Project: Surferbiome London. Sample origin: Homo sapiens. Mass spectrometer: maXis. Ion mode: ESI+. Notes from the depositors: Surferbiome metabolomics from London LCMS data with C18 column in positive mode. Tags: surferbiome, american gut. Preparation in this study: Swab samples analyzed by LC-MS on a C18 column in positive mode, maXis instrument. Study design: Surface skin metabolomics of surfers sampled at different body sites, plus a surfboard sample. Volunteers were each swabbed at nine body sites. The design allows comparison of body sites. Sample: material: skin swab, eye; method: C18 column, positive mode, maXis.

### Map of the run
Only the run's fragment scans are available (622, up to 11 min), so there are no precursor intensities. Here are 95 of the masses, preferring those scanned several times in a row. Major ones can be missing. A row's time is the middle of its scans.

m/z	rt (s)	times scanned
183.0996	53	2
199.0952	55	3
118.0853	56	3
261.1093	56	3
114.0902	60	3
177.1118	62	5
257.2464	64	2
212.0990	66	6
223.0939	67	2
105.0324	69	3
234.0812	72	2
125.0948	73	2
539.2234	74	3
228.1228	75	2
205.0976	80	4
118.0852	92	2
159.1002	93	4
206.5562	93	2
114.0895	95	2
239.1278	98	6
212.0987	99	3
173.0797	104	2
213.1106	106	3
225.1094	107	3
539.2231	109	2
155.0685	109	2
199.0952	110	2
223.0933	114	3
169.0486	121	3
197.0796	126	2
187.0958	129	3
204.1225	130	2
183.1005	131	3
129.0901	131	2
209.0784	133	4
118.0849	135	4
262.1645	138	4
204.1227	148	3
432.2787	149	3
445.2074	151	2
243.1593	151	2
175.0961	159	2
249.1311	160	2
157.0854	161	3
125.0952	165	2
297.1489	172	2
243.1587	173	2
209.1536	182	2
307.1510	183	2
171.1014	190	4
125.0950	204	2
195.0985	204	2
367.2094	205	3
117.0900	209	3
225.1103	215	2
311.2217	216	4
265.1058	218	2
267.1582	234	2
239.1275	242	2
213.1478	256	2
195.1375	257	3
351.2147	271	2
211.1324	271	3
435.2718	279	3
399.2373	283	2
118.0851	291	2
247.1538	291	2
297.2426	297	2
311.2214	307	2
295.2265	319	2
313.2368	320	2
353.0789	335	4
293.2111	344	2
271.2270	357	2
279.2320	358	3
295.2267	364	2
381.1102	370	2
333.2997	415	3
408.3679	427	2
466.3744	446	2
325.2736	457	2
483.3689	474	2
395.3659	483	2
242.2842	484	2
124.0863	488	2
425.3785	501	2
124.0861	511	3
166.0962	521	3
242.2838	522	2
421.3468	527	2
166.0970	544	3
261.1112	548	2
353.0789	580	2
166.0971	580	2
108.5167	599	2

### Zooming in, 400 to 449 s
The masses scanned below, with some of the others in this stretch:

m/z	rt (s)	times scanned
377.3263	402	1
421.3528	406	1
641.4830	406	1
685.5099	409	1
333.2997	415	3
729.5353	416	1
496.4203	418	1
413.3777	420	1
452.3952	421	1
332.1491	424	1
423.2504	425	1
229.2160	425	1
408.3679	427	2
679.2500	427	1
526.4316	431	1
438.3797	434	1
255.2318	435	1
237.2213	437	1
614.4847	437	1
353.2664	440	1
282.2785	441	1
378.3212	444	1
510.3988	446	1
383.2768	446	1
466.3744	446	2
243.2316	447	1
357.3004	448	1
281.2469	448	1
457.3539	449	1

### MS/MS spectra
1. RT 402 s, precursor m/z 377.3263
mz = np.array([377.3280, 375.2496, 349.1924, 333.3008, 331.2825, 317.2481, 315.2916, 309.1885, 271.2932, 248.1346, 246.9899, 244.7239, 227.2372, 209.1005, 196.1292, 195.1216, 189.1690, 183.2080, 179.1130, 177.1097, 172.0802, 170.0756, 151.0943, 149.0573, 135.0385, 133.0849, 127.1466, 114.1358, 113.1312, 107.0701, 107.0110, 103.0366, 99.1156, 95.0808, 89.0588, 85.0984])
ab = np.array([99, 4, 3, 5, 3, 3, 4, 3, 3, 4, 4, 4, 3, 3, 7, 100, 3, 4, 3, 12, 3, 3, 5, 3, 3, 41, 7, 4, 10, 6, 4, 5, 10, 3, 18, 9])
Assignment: Ranked ion formulas (unconfirmed): C21H45O5+ 0.68. Top candidate: [M+H]+ of C21H44O5. Assuming C21H45O5+: fragments: 195.1216 C8H19O5+, 113.1312 C8H17+, 107.0701 C4H11O3+, 99.1156 C7H15+. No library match.

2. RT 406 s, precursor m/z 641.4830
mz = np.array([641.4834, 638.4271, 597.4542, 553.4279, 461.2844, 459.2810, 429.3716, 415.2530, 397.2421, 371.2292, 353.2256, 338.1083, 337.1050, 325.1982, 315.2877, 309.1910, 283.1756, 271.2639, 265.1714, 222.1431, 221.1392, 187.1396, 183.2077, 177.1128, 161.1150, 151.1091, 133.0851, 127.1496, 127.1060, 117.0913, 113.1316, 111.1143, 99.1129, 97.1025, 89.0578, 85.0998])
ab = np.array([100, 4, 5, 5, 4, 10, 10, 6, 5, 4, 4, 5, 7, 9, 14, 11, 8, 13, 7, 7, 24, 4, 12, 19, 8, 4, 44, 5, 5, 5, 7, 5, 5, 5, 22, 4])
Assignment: Composition C33H69O11+; not identified further. A better scan would help confirm this.

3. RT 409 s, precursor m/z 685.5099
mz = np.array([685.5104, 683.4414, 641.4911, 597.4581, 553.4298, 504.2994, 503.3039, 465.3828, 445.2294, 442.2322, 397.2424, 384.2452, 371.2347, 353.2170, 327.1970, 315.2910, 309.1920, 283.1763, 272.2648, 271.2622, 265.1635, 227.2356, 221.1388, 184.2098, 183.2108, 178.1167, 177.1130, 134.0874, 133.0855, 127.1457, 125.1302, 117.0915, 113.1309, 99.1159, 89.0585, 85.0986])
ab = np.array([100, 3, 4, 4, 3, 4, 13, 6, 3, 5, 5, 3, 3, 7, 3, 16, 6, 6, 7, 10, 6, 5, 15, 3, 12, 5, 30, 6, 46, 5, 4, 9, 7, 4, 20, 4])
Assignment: Tentatively CCCCCCCCCCCCCOCCOCCOCCOCCOCCOCCOCCOCCOCCOCCOCCO or a related isomer (C35H72O12, [M+H]+). Class: Organooxygen compounds.
Possible structures for C35H72O12 [M+H]+ (probability):
CCCCCCCCCCCCCOCCOCCOCCOCCOCCOCCOCCOCCOCCOCCOCCO 37%
CC(C)CCCCCCCCCCOCCOCCOCCOCCOCCOCCOCCOCCOCCOCCOCCO 4%
other 59%
Peak formulas, by exact mass:
89.0585 C4H9O2+
99.1159 C7H15+
117.0915 C6H13O2+
133.0855 C6H13O3+
183.2108 C13H27+
221.1388 C10H21O5+
227.2356 C15H31O+
265.1635 C12H25O6+
271.2622 C17H35O2+
353.2170 C16H33O8+
397.2424 C18H37O9+
503.3039 C22H47O12+
553.4298 C29H61O9+
597.4581 C31H65O10+
685.5104 C35H73O12+ precursor

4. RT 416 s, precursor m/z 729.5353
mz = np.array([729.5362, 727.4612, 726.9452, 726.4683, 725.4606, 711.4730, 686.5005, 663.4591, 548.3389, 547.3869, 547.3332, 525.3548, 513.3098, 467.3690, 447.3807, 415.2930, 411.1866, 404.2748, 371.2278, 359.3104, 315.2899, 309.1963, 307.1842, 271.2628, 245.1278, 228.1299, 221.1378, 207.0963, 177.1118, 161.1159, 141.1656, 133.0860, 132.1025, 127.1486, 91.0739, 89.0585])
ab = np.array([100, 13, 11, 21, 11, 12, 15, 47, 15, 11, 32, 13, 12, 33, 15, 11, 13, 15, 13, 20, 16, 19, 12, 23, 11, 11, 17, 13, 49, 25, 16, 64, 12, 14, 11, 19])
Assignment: Best ion formula, uncertain: C37H77O13+. A better scan would help confirm this.

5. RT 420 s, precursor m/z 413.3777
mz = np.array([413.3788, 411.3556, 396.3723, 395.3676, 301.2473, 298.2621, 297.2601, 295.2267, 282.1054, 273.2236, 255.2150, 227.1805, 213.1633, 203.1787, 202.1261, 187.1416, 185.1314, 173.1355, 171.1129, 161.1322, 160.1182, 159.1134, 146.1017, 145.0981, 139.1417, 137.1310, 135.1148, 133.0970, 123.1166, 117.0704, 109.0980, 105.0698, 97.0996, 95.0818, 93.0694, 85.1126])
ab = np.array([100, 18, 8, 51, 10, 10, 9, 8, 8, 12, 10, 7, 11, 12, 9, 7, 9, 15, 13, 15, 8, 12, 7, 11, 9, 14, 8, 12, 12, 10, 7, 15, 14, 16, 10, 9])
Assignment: Composition C29H49O+; not identified further.

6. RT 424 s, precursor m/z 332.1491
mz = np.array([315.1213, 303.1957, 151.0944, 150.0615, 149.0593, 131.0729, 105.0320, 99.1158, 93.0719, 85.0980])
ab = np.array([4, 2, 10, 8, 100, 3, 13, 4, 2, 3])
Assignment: Composition C18H22NO5+; not identified further. A better scan would help confirm this.
Peak formulas, by exact mass:
149.0593 C9H9O2+

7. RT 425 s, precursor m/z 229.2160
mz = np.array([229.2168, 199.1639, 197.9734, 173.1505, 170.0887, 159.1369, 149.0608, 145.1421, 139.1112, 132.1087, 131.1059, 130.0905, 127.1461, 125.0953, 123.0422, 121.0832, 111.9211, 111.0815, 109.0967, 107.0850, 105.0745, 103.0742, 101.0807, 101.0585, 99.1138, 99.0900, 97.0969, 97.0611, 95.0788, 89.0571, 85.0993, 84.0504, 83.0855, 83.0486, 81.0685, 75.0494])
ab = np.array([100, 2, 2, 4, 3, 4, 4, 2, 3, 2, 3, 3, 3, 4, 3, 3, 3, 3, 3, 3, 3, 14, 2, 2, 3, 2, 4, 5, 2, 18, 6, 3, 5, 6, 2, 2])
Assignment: Composition C14H29O2+; not identified further.

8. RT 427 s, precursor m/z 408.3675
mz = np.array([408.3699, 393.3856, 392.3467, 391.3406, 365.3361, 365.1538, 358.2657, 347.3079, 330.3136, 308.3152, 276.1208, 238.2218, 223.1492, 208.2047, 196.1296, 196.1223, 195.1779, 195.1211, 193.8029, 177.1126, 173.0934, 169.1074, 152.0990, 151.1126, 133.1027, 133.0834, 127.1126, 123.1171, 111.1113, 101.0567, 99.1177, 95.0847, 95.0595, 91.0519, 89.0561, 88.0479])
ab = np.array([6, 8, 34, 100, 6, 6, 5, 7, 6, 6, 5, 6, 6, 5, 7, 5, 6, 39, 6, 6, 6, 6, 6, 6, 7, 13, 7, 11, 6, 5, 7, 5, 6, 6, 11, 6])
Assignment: Best ion formula, uncertain: C22H50NO5+.
Possible structures for C22H46O5 [M+NH4]+ (probability):
2-[2-[2-(2-tetradecoxyethoxy)ethoxy]ethoxy]ethanol, CCCCCCCCCCCCCCOCCOCCOCCOCCO 38%
other 62%
Peak formulas, by exact mass:
95.0847 C7H11+
123.1171 C9H15+
195.1211 C8H19O5+
208.2047 C14H26N+
391.3406 C22H47O5+
408.3699 C22H50NO5+ precursor

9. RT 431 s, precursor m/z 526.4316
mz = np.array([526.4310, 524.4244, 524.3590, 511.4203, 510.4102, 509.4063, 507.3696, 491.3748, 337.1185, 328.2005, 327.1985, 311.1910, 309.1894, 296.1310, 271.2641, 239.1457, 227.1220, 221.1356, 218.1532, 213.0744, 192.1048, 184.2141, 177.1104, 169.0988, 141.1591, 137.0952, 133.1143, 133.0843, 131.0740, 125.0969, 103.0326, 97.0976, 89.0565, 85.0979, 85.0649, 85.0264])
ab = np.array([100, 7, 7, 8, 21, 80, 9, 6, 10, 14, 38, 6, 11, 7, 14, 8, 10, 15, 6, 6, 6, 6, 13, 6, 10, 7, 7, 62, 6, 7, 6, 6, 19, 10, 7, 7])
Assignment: Best ion formula, uncertain: C27H60NO8+. A better scan would help confirm this.

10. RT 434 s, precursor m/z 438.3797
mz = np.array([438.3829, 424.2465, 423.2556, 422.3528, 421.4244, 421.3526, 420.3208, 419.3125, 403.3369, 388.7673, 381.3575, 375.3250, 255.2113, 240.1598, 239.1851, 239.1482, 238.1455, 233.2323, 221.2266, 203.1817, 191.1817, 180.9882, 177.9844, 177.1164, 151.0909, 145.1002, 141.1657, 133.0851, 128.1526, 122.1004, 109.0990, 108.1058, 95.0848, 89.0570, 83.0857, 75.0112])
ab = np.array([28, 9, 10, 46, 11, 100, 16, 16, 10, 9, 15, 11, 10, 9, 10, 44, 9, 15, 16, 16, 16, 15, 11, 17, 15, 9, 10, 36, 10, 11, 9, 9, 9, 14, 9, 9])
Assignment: Best ion formula, uncertain: C23H52NO6+. A better scan would help confirm this.

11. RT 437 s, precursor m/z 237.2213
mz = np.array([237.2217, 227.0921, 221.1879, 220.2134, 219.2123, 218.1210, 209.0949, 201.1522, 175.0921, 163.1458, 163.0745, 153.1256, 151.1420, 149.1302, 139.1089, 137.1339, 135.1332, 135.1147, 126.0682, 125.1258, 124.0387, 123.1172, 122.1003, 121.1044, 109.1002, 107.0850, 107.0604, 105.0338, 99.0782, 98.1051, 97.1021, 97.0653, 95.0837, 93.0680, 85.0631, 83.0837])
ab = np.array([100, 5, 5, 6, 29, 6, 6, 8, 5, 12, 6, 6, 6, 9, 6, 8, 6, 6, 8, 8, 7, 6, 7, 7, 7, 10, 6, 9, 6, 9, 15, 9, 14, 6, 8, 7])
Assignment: Composition C16H29O+; not identified further.

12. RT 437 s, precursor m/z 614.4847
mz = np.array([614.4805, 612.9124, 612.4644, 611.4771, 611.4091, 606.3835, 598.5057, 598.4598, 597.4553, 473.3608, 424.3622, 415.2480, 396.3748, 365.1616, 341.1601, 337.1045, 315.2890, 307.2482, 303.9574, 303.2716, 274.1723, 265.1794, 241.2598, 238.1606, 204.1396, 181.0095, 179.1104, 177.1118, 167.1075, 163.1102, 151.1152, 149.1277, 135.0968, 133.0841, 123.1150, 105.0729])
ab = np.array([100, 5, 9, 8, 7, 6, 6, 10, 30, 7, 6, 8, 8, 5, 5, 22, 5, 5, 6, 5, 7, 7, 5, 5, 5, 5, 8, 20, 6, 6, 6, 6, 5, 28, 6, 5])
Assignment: Best ion formula, uncertain: C31H68NO10+.

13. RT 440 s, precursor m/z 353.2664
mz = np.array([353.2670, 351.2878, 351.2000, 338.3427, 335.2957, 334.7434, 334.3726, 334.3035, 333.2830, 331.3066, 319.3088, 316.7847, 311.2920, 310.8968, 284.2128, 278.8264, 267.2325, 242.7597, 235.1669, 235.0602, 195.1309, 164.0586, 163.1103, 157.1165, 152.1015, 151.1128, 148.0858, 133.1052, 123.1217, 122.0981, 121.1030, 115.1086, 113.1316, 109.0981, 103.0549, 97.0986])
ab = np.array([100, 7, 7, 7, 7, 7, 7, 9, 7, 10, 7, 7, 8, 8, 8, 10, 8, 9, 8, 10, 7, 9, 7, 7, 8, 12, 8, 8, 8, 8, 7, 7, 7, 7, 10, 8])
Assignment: Best ion formula, uncertain: C19H38NaO4+. This ion alone may not settle the call.

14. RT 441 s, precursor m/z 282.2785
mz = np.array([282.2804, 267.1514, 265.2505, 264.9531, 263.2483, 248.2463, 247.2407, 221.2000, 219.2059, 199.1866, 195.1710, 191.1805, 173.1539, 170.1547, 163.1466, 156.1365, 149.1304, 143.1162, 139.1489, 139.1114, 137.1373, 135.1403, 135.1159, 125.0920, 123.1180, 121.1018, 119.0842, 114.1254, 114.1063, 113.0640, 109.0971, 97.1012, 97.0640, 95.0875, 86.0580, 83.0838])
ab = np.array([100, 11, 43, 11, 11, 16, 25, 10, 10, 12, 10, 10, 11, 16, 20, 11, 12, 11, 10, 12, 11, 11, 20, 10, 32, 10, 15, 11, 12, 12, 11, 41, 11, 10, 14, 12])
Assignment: Precursor loses NH3 to 265.2505, H2O + NH3 to 247.2407. Small ions: 139.1114 C9H15O+, 97.1012 C7H13+. No confident formula. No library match.

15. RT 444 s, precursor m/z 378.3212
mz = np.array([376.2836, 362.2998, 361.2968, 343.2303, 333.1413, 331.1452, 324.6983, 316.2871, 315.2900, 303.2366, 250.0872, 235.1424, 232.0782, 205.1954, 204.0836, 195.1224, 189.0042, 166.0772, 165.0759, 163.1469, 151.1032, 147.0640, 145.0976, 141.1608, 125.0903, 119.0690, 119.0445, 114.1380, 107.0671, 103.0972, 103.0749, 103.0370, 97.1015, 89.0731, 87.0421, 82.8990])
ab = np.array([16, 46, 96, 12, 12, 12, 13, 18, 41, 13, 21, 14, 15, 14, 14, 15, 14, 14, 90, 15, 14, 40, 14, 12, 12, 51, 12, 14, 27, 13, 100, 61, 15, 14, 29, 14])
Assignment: Best ion formula, uncertain: C20H44NO5+.

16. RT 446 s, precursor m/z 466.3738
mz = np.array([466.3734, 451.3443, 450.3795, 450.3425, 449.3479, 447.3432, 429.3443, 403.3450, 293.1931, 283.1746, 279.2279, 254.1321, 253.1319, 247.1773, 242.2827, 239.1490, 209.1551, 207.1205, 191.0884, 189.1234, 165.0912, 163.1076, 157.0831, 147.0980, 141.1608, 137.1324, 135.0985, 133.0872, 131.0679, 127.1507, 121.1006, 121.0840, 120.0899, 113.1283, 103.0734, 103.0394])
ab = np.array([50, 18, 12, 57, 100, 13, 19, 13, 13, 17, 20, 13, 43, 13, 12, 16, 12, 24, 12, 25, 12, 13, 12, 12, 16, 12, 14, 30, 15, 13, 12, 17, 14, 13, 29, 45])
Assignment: Ranked ion formulas (unconfirmed): C24H52NO7+ 0.65. Top candidate: [M+NH4]+ of C24H48O7. Assuming C24H52NO7+: assigned ions: 450.3425 C23H48NO7+, 449.3479 C24H49O7+, 293.1931 C14H29O6+, 283.1746 C12H27O7+, 242.2827 C16H36N+, 239.1490 C10H23O6+, 165.0912 C10H13O2+, 137.1324 C10H17+, 121.1006 C9H13+, 103.0394 C4H7O3+. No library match.

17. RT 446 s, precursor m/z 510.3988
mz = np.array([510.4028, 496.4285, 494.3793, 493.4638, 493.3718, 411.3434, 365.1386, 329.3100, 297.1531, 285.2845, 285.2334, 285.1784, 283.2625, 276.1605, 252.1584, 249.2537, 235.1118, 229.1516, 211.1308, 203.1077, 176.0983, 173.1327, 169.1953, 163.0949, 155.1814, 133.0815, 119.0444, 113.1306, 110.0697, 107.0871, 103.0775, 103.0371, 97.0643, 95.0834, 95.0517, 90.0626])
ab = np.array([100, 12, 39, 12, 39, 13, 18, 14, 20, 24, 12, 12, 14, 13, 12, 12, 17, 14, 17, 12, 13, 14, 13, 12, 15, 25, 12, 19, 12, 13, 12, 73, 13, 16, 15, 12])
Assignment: Precursor loses NH3 to 493.3718. Small ions: 173.1327 C13H17+, 169.1953 C12H25+. No confident formula. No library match.

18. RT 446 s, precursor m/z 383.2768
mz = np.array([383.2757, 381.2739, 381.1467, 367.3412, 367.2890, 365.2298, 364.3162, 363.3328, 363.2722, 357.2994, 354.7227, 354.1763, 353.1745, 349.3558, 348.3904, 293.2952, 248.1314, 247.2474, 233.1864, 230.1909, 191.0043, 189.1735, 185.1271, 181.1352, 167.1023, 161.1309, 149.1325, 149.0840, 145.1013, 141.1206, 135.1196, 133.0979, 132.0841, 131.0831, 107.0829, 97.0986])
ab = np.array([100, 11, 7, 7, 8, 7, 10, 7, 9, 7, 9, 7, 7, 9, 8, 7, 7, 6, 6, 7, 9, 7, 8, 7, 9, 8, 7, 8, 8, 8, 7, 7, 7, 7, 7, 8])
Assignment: Best ion formula, uncertain: C20H40NaO5+. This ion alone may not settle the call.

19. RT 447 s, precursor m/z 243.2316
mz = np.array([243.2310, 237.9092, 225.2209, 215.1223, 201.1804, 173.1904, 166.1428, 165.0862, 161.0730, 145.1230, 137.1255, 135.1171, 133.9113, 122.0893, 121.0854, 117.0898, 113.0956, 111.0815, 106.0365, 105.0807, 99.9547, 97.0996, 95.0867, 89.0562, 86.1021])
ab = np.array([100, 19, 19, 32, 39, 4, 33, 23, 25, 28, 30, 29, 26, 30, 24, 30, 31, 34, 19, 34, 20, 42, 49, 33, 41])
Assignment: C15H31O2+; most likely C15H30O2 as [M+H]+. No structure assigned.

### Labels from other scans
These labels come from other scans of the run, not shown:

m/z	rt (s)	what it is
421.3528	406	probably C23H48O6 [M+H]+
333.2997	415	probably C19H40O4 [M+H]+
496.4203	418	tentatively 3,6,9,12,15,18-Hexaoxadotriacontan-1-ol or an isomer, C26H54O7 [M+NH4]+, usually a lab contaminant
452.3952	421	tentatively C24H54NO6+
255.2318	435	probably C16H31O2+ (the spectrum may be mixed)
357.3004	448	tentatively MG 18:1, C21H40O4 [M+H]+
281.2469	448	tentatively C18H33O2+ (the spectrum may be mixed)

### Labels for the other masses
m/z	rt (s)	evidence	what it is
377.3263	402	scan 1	unlabelled
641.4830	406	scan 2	probably C33H69O11+
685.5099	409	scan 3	tentatively CCCCCCCCCCCCCOCCOCCOCCOCCOCCOCCOCCOCCOCCOCCOCCO or an isomer, C35H72O12 [M+H]+, usually a lab contaminant
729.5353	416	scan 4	tentatively C37H77O13+
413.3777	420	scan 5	probably C29H49O+
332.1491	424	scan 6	probably C18H22NO5+
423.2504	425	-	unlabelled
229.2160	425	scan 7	probably C14H29O2+
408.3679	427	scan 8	tentatively C22H50NO5+
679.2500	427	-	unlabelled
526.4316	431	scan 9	tentatively C27H60NO8+
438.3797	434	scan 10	tentatively C23H52NO6+
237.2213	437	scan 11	probably C16H29O+
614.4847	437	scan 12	tentatively C31H68NO10+
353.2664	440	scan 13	tentatively C19H38NaO4+
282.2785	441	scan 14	unlabelled
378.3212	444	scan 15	tentatively C20H44NO5+
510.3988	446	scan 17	unlabelled
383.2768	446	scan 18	tentatively C20H40NaO5+
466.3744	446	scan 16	unlabelled
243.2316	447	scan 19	probably C15H30O2 [M+H]+
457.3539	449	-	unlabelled